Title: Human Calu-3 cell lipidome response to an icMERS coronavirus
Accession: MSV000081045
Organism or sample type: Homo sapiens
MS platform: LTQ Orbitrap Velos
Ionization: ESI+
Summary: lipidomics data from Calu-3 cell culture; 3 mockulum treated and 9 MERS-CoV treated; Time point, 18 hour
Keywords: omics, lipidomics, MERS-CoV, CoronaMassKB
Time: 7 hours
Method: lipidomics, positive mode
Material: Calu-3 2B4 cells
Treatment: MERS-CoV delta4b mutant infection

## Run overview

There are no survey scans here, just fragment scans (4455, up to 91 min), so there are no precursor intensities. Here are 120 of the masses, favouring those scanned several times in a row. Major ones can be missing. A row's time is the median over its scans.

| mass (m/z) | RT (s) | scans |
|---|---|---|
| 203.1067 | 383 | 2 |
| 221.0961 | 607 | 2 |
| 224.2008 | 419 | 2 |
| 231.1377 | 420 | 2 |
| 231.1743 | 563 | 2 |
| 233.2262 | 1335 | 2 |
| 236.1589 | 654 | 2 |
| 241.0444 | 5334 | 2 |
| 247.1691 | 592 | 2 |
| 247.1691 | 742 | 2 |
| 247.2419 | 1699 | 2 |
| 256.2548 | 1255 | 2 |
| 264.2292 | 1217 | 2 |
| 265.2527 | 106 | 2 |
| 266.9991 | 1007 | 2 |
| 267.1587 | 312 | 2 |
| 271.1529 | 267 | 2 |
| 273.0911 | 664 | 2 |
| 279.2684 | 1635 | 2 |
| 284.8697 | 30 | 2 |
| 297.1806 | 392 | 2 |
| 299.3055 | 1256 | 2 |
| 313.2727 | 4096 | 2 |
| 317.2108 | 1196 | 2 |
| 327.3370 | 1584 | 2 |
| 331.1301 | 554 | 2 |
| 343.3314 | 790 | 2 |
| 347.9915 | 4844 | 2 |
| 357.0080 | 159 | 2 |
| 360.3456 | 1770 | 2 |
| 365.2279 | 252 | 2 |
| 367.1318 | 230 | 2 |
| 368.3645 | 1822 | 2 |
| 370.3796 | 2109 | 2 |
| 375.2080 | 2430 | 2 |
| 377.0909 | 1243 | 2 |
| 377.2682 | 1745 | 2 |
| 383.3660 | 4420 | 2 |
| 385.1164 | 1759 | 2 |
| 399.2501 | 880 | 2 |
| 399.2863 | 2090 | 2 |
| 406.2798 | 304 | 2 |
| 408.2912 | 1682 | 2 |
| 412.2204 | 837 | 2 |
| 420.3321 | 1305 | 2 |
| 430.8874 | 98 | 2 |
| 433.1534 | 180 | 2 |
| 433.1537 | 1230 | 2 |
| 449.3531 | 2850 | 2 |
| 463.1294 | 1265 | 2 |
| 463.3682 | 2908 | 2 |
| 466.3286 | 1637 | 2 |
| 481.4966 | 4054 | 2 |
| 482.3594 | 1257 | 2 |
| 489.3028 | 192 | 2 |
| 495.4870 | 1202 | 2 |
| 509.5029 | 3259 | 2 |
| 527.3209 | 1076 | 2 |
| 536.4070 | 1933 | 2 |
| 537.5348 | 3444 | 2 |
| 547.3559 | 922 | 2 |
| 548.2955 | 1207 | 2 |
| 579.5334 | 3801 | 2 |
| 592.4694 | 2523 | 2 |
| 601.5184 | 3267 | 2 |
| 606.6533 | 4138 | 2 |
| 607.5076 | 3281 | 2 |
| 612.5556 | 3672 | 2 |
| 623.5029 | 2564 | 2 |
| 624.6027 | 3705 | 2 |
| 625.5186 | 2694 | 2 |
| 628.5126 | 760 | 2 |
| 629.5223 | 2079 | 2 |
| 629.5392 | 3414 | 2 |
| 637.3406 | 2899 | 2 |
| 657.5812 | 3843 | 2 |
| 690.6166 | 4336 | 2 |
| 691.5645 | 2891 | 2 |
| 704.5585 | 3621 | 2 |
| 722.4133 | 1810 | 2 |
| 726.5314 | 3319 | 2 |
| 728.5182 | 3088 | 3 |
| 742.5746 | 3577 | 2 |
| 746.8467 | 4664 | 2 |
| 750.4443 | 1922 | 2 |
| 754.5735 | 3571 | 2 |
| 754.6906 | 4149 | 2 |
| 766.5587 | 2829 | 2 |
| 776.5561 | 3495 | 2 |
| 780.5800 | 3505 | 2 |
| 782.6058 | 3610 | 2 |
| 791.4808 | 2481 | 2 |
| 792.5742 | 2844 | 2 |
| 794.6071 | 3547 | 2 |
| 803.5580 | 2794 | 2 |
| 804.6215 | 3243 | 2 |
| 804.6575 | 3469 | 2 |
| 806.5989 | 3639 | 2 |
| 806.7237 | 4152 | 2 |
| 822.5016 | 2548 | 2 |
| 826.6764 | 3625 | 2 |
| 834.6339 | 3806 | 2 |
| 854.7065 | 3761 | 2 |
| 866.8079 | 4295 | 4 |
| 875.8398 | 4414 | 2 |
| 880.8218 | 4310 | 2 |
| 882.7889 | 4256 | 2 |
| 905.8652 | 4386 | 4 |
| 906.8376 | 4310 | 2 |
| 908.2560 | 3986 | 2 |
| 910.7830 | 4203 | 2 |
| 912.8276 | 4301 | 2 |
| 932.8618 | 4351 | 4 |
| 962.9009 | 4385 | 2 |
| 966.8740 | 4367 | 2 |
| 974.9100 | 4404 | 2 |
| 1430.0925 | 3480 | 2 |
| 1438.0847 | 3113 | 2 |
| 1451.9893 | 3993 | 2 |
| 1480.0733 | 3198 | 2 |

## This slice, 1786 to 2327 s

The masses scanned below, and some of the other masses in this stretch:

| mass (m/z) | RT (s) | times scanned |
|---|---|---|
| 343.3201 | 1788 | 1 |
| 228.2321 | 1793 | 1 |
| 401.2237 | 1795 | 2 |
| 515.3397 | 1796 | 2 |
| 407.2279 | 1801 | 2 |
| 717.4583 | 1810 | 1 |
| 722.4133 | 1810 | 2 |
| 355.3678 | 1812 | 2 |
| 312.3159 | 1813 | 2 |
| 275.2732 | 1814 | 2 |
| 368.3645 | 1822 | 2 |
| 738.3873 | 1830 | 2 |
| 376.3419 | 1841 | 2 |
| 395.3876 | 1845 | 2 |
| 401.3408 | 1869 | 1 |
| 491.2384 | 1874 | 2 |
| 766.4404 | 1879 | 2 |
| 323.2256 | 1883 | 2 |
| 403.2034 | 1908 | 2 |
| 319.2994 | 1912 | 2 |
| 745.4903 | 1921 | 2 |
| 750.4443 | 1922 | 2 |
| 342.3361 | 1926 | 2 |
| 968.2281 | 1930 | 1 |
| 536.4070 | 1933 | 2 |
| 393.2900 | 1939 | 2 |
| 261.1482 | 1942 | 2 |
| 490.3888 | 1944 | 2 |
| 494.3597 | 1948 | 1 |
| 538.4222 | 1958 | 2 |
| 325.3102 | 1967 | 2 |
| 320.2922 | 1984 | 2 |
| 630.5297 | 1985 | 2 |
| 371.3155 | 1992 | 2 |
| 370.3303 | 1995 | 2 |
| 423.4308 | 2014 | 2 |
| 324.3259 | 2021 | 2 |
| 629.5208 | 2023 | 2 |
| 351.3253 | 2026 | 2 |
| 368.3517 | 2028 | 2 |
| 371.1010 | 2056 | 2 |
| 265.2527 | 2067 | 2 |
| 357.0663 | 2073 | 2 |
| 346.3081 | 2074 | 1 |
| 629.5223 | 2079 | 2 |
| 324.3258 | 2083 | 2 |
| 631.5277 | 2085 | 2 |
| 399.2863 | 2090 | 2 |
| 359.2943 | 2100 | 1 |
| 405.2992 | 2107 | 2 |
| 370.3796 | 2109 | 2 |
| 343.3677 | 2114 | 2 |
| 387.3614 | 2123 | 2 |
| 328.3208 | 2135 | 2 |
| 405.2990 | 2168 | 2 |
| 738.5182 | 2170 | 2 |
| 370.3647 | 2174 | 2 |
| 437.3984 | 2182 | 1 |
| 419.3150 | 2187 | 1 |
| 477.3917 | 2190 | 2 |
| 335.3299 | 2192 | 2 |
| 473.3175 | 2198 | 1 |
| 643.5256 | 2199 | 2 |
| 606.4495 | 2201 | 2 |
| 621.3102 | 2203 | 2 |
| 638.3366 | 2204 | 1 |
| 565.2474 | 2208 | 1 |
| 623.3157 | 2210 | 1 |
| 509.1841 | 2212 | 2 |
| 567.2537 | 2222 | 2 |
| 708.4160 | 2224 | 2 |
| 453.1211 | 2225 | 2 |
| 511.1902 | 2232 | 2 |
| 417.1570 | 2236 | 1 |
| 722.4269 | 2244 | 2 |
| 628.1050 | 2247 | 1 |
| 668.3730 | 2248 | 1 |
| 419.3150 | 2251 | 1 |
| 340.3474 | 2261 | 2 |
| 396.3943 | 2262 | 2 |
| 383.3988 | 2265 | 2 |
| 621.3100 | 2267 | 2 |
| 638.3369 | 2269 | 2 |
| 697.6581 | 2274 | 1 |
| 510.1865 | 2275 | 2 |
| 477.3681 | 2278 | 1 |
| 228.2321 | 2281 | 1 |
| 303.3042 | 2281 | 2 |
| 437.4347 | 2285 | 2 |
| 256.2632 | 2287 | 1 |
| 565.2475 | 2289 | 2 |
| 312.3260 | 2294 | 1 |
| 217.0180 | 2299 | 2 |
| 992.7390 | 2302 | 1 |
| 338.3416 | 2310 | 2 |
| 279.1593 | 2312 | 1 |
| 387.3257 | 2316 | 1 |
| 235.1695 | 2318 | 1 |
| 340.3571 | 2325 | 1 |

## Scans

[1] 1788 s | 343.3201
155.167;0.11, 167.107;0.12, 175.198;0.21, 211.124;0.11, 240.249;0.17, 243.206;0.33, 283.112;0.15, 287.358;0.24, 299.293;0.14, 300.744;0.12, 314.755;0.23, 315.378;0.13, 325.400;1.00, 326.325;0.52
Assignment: Tentative composition C21H43O3+. Much of the strong signal is not assigned to this ion.

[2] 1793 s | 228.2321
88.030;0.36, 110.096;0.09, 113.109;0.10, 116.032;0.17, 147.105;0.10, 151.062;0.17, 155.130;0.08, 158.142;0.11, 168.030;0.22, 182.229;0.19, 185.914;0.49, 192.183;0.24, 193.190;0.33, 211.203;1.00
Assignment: Tentative composition C14H30NO+. A better scan would help confirm this.

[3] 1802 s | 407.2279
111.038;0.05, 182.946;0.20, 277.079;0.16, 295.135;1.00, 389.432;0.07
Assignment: Composition C20H39O4S2+; not identified further. A better scan would help confirm this. Much of the strong signal is not assigned to this ion.

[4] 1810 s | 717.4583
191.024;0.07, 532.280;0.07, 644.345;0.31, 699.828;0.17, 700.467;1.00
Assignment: Tentative composition C42H61N4O6+. A better scan would help confirm this. Much of the strong signal is not assigned to this ion.

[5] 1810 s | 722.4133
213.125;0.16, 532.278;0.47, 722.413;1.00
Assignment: Tentatively Antioxidant TH-1790, Cc1cc(C(C)(C)C)c(O)c(C)c1Cn1c(=O)n(Cc2c(C)cc(C(C)(C)C)c(O)c2C)c(=O)n(Cc2c(C)cc(C(C)(C)C)c(O)c2C)c1=O (C42H57N3O6, [M+Na]+). Likely class: Benzene and substituted derivatives.
Structure candidates for C42H57N3O6 [M+Na]+, most likely first: Antioxidant TH-1790, Cc1cc(C(C)(C)C)c(O)c(C)c1Cn1c(=O)n(Cc2c(C)cc(C(C)(C)C)c(O)c2C)c(=O)n(Cc2c(C)cc(C(C)(C)C)c(O)c2C)c1=O, p=0.57; CCc1cc(Cn2c(=O)n(Cc3cc(CC)c(O)c(C(C)(C)C)c3)c(=O)n(Cc3cc(CC)c(O)c(C(C)(C)C)c3)c2=O)cc(C(C)(C)C)c1O, p=0.04; CC(C)c1cc(Cn2c(=O)n(Cc3cc(C(C)C)c(O)c(C(C)C)c3)c(=O)n(Cc3cc(C(C)C)c(O)c(C(C)C)c3)c2=O)cc(C(C)C)c1O, p=0.04; not listed, p=0.35
Annotated peaks: 213.125 C13H18NaO+; 722.413 C42H57N3NaO6+ (precursor)

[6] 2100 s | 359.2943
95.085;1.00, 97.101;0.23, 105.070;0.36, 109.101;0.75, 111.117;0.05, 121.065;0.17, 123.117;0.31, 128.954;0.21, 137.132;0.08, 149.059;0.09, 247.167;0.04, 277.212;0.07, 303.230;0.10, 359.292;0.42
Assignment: Composition C24H39O2+; not identified further.
Structure candidates, most likely first: 1-Phenyloctadecane-1,3-dione, CCCCCCCCCCCCCCCC(=O)CC(=O)c1ccccc1 as [M+H]+, p=0.13; [(2R)-2-hydroxy-2-phenylethyl] hexadecanoate, CCCCCCCCCCCCCCCC(=O)OCC(O)c1ccccc1 as [M+H-H2O]+, p=0.04; (4-ethenylphenyl) hexadecanoate, C=Cc1ccc(OC(=O)CCCCCCCCCCCCCCC)cc1 as [M+H]+, p=0.03; [(Z)-2-phenylethenyl] hexadecanoate, CCCCCCCCCCCCCCCC(=O)OC=Cc1ccccc1 as [M+H]+ (in silico), p=0.03; not listed, p=0.77
Annotated peaks: 95.085 C7H11+; 97.101 C7H13+; 105.070 C8H9+; 109.101 C8H13+; 111.117 C8H15+; 121.065 C8H9O+; 123.117 C9H15+; 137.132 C10H17+; 149.059 C9H9O2+; 359.292 C24H39O2+ (precursor)

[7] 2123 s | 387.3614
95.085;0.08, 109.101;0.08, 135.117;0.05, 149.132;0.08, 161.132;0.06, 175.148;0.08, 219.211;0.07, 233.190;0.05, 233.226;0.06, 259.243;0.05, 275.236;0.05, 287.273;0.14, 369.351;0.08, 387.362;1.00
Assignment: C27H47O+; most likely C27H46O as [M+H]+. No structure assigned. Likely class: Steroids and steroid derivatives.
Structure candidates for C27H46O [M+H]+, most likely first: CC(C)CCCC(C)C1CCC2C3CCC4CC(O)CCC4(C)C3=CCC12C, p=0.11; not listed, p=0.89
Annotated peaks: 95.085 C7H11+; 109.101 C8H13+; 135.117 C10H15+; 149.132 C11H17+; 161.132 C12H17+; 175.148 C13H19+; 219.211 C16H27+; 233.190 C16H25O+; 233.226 C17H29+; 259.243 C19H31+; 275.236 C19H31O+; 287.273 C21H35+; 369.351 C27H45+ loss of H2O; 387.362 C27H47O+ (precursor)

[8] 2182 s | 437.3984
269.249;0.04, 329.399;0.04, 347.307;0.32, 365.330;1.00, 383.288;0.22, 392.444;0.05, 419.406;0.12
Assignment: Tentative composition C28H53O3+. A better scan would help confirm this. Much of the strong signal is not assigned to this ion.

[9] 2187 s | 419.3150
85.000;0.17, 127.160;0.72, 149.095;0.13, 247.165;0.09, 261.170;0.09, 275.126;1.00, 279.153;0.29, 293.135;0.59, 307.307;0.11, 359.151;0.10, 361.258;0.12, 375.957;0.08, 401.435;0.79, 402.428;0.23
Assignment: Composition C26H43O4+; not identified further. A better scan would help confirm this. Much of the strong signal is not assigned to this ion.

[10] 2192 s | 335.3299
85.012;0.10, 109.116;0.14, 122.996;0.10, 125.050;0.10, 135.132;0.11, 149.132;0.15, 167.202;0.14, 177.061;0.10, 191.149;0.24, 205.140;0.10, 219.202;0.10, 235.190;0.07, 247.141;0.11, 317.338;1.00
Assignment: Composition C23H43O+; not identified further. A better scan would help confirm this. Much of the strong signal is not assigned to this ion.

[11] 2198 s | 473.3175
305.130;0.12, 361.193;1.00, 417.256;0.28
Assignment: C29H46O3P+; most likely C29H45O3P as [M+H]+. No structure assigned. Likely class: Benzene and substituted derivatives.
Annotated peaks: 305.130 C17H22O3P+; 361.193 C21H30O3P+; 417.256 C25H38O3P+ loss of C4H8

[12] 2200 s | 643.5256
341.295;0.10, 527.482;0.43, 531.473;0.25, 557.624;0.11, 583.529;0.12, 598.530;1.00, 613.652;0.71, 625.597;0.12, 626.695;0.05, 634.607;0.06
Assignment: Reads as inorganic or metal-containing ion.

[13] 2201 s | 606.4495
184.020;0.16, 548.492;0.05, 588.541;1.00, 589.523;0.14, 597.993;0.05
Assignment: Composition C32H65NO7P+; not identified further. A better scan would help confirm this. Much of the strong signal is not assigned to this ion.

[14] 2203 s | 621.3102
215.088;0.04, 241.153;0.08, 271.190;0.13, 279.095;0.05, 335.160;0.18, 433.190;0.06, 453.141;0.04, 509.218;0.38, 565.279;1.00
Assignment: Composition C33H51O7P2+; not identified further. A better scan would help confirm this.

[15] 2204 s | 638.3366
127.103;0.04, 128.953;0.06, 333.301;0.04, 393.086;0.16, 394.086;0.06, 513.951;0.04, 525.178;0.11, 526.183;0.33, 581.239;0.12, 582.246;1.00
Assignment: Tentative composition C33H54NO7P2+. This ion alone may not settle the call. Much of the strong signal is not assigned to this ion.

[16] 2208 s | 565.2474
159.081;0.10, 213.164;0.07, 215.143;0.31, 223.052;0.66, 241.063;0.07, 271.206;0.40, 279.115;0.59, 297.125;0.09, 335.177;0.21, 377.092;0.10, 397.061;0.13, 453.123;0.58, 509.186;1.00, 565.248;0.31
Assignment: Tentative composition C29H43O7P2+.
Annotated peaks: 159.081 C11H11O+; 213.164 C16H21+; 215.143 C15H19O+; 223.052 C11H12O3P+; 241.063 C11H14O4P+; 271.206 C19H27O+; 279.115 C15H20O3P+; 297.125 C15H22O4P+; 335.177 C19H28O3P+; 377.092 C15H23O7P2+; 397.061 C17H19O7P2+; 453.123 C21H27O7P2+; 509.186 C25H35O7P2+ loss of C4H8; 565.248 C29H43O7P2+ (precursor)

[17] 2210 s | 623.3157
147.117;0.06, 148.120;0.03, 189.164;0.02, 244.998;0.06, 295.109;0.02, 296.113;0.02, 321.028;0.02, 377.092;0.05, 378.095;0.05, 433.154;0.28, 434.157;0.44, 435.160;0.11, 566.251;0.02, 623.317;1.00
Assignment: Tentative composition C33H51O7P2+. The selected precursor is its M+2 isotope peak.

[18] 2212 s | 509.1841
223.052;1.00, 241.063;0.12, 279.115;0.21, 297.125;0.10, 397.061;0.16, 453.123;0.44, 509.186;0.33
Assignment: Reads as metal adduct ion.

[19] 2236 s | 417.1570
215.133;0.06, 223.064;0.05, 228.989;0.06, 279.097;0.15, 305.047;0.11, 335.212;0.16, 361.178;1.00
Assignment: Tentative composition C19H31O6P2+. A better scan would help confirm this.

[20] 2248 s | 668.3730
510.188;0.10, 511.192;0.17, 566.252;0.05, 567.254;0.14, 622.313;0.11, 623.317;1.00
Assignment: Neutral losses: C2H7N to 623.317. Tentative formulas, best first: C36H55NNaO9+ 0.12. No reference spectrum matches.

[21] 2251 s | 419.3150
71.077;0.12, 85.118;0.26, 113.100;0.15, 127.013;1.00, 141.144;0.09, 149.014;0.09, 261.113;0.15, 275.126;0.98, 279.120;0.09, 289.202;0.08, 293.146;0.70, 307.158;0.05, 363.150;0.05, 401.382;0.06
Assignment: Composition C26H43O4+; not identified further. A better scan would help confirm this. Much of the strong signal is not assigned to this ion.

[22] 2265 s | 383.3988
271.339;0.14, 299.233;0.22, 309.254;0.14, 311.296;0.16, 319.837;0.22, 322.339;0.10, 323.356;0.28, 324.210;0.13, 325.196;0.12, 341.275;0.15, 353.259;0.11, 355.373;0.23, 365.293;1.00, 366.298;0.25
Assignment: Tentative composition C24H51N2O+. A better scan would help confirm this.

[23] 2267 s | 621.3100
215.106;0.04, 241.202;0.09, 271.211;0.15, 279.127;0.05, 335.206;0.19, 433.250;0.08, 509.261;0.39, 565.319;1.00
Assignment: C33H51O7P2+; most likely C33H50O7P2 as [M+H]+. No structure assigned. A better scan would help confirm this.
Structure candidates for C33H50O7P2 [M+H]+, most likely first: CC(C)(C)c1ccc(OP2OCC3(CO2)COP(=O)(Oc2ccc(C(C)(C)C)cc2C(C)(C)C)OC3)c(C(C)(C)C)c1, p=0.29; CC(C)(C)c1ccc(OP2(=O)OCC3(CO2)COP(=O)(c2ccc(C(C)(C)C)cc2C(C)(C)C)OC3)c(C(C)(C)C)c1 (in silico), p=0.03; not listed, p=0.68
Annotated peaks: 215.106 C14H15O2+; 279.127 C12H25O3P2+; 433.250 C25H38O4P+; 565.319 C31H51O5P2+ loss of C2O2

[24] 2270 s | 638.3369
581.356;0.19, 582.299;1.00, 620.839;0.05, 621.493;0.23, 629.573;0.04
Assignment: Tentative composition C33H54NO7P2+. This ion alone may not settle the call. Much of the strong signal is not assigned to this ion.

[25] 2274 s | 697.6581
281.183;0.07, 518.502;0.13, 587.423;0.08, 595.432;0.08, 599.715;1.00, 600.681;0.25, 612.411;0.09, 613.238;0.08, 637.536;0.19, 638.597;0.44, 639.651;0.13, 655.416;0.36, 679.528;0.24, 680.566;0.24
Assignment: Tentative composition C44H86N2NaO2+. This ion alone may not settle the call. Much of the strong signal is not assigned to this ion.

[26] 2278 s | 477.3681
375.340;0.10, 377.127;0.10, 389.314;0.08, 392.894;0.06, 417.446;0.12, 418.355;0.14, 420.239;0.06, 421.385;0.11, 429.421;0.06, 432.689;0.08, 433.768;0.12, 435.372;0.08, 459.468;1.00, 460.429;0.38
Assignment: Tentative composition C28H49N2O4+. A better scan would help confirm this.

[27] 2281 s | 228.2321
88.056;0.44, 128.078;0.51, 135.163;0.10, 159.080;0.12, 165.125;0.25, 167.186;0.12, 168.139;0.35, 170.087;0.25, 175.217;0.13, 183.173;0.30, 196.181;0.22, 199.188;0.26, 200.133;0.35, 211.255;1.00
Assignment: Tentative composition C14H30NO+. A better scan would help confirm this.

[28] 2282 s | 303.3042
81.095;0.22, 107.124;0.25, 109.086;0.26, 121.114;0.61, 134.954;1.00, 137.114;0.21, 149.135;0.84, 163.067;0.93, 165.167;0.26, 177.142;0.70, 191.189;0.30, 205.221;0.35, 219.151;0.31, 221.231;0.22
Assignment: Composition C22H39+; not identified further. A better scan would help confirm this. Much of the strong signal is not assigned to this ion.

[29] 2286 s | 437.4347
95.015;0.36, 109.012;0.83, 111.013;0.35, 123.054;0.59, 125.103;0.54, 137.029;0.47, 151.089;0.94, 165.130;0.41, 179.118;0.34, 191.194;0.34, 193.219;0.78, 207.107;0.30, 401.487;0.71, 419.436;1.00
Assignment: Composition C29H57O2+; not identified further. A better scan would help confirm this. Much of the strong signal is not assigned to this ion.

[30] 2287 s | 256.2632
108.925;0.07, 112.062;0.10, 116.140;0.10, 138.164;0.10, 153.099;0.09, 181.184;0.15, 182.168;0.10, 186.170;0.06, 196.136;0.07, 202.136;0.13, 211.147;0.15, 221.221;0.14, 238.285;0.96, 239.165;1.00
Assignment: Tentative composition C16H34NO+. A better scan would help confirm this.

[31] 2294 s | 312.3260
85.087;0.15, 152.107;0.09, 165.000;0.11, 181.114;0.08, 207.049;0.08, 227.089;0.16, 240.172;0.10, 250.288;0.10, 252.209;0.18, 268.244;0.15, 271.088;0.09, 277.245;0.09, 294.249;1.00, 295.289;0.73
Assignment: Tentative composition C20H42NO+. A better scan would help confirm this. Much of the strong signal is not assigned to this ion.

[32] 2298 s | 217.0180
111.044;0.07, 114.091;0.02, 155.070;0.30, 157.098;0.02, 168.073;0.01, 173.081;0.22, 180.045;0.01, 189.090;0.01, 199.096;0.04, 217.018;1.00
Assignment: No formula scored well. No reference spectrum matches.

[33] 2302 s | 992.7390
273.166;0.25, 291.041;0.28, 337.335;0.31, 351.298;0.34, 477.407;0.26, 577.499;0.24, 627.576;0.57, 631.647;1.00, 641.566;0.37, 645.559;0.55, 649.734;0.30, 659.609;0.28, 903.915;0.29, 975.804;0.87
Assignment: Tentative composition C57H102NO12+. A better scan would help confirm this.

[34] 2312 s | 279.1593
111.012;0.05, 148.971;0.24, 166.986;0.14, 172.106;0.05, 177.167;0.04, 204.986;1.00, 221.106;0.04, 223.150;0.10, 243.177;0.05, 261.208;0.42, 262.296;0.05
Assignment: Tentative composition C16H23O4+. A better scan would help confirm this. Much of the strong signal is not assigned to this ion.

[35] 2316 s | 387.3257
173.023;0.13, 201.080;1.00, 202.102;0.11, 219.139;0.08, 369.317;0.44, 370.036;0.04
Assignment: Tentative composition C26H43O2+.

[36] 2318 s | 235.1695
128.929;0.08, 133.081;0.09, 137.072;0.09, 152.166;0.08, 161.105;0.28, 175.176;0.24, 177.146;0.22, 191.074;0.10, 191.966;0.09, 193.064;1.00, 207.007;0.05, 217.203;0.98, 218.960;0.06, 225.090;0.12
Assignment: Tentative composition C15H23O2+. A better scan would help confirm this. Much of the strong signal is not assigned to this ion.

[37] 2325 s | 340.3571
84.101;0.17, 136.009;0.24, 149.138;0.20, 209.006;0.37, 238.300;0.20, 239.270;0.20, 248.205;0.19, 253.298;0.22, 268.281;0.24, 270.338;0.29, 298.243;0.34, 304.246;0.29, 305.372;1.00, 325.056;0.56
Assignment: Tentative composition C22H46NO+. A better scan would help confirm this.

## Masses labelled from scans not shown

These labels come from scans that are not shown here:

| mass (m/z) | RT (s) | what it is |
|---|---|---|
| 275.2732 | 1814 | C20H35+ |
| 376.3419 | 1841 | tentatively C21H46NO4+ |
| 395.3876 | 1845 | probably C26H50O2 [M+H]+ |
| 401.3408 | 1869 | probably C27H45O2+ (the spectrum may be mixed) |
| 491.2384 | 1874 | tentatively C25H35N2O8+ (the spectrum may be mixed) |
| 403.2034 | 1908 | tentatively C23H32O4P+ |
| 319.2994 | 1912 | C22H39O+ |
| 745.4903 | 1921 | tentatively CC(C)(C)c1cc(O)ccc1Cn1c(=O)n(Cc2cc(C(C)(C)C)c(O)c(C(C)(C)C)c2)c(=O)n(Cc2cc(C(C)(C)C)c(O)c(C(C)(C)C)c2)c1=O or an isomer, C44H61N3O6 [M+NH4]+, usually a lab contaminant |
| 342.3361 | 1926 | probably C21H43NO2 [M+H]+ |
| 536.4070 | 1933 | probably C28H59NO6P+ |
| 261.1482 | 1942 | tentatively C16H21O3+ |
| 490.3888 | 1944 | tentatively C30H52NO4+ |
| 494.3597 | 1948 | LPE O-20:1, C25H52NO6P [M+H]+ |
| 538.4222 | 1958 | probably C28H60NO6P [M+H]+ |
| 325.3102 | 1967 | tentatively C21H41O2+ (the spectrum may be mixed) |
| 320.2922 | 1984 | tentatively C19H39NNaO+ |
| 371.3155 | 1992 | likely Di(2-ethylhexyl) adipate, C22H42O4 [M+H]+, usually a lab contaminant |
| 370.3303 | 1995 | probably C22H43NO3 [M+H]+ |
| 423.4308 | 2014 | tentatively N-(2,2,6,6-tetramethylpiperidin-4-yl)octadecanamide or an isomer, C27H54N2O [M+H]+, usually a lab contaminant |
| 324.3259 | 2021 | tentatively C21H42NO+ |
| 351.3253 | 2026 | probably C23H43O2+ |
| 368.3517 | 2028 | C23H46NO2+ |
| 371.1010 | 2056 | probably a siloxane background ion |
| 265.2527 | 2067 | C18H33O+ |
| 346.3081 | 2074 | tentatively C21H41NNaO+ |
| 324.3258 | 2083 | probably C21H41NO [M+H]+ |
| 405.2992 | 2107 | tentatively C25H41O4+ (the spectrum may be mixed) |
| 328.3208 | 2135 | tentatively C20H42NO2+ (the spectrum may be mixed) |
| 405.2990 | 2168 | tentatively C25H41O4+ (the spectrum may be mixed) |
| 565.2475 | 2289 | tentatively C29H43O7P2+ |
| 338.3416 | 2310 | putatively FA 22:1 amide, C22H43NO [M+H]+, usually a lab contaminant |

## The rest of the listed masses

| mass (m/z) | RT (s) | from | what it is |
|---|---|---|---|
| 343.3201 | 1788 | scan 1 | tentatively C21H43O3+ (the spectrum may be mixed) |
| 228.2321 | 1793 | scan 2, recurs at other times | tentatively C14H30NO+ (perhaps background, or a peak's tail) |
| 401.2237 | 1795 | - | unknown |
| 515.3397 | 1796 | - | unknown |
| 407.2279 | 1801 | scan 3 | probably C20H39O4S2+ (the spectrum may be mixed) |
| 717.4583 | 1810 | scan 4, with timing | probably [M+NH4]+ of the molecule that gives 722.4133 (tentatively Antioxidant TH-1790), usually a lab contaminant |
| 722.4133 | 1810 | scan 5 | tentatively Antioxidant TH-1790, C42H57N3O6 [M+Na]+, usually a lab contaminant |
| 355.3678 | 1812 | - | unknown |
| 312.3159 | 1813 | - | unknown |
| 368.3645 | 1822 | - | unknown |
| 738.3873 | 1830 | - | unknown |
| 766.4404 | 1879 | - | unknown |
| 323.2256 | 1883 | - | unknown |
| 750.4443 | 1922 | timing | probably [M+Na]+ of the molecule that gives 745.4903 (C44H61N3O6), usually a lab contaminant |
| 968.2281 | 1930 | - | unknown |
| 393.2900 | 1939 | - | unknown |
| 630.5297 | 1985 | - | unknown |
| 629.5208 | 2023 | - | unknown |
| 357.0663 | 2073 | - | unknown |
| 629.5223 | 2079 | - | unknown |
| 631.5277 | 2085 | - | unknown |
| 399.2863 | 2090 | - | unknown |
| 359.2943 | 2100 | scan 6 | C24H39O2+ |
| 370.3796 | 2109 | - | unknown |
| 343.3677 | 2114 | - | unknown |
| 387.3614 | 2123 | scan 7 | probably C27H46O [M+H]+ |
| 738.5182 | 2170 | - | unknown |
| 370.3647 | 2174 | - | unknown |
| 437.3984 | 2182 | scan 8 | tentatively C28H53O3+ (the spectrum may be mixed) |
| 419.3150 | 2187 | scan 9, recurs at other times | probably C26H43O4+ (the spectrum may be mixed) (perhaps background, or a peak's tail) |
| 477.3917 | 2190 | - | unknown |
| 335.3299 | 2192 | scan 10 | probably C23H43O+ (the spectrum may be mixed) |
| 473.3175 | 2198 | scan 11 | probably C29H45O3P [M+H]+ |
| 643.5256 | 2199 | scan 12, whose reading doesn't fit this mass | unknown |
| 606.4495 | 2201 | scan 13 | probably C32H65NO7P+ (the spectrum may be mixed) |
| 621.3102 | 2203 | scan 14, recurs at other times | probably C33H51O7P2+ (perhaps background, or a peak's tail) |
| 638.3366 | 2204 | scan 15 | tentatively C33H54NO7P2+ (the spectrum may be mixed) |
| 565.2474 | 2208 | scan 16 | tentatively C29H43O7P2+ |
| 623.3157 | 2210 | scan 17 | perhaps an isotope peak of C33H51O7P2+ |
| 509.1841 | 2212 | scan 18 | probably a metal adduct ion |
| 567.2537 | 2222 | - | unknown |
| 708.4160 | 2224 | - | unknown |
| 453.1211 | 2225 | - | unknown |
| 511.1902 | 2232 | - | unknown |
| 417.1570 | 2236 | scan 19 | tentatively C19H31O6P2+ |
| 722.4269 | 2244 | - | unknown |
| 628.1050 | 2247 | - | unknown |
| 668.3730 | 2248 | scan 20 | unknown |
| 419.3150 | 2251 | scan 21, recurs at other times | probably C26H43O4+ (the spectrum may be mixed) (perhaps background, or a peak's tail) |
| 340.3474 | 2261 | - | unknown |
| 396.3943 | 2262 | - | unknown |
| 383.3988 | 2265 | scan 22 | tentatively C24H51N2O+ |
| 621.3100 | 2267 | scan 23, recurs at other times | probably C33H50O7P2 [M+H]+ (perhaps background, or a peak's tail) |
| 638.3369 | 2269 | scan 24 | tentatively C33H54NO7P2+ (the spectrum may be mixed) |
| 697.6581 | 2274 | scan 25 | tentatively C44H86N2NaO2+ (the spectrum may be mixed) |
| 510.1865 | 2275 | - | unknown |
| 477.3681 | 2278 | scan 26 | tentatively C28H49N2O4+ |
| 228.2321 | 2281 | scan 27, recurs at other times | tentatively C14H30NO+ (perhaps background, or a peak's tail) |
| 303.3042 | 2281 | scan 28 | probably C22H39+ (the spectrum may be mixed) |
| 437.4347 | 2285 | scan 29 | probably C29H57O2+ (the spectrum may be mixed) |
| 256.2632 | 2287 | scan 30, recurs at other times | tentatively C16H34NO+ (perhaps background, or a peak's tail) |
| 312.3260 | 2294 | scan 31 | tentatively C20H42NO+ (the spectrum may be mixed) |
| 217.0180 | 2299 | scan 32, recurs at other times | unknown (perhaps background, or a peak's tail) |
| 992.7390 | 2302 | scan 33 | tentatively C57H102NO12+ |
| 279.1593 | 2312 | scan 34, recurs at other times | tentatively C16H23O4+ (the spectrum may be mixed) (perhaps background, or a peak's tail) |
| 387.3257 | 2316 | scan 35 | tentatively C26H43O2+ |
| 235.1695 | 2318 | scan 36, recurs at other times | tentatively C15H23O2+ (the spectrum may be mixed) (perhaps background, or a peak's tail) |
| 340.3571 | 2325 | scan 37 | tentatively C22H46NO+ |

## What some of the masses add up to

- At 1810 s, 2 masses probably come from one molecule, tentatively Antioxidant TH-1790 (C42H57N3O6), usually a lab contaminant: 722.4133 [M+Na]+ and 717.4583 [M+NH4]+.
- At 1921 s, 2 masses probably come from one molecule, tentatively CC(C)(C)c1cc(O)ccc1Cn1c(=O)n(Cc2cc(C(C)(C)C)c(O)c(C(C)(C)C)c2)c(=O)n(Cc2cc(C(C)(C)C)c(O)c(C(C)(C)C)c2)c1=O or an isomer (C44H61N3O6), usually a lab contaminant: 745.4903 [M+NH4]+ and 750.4443 [M+Na]+.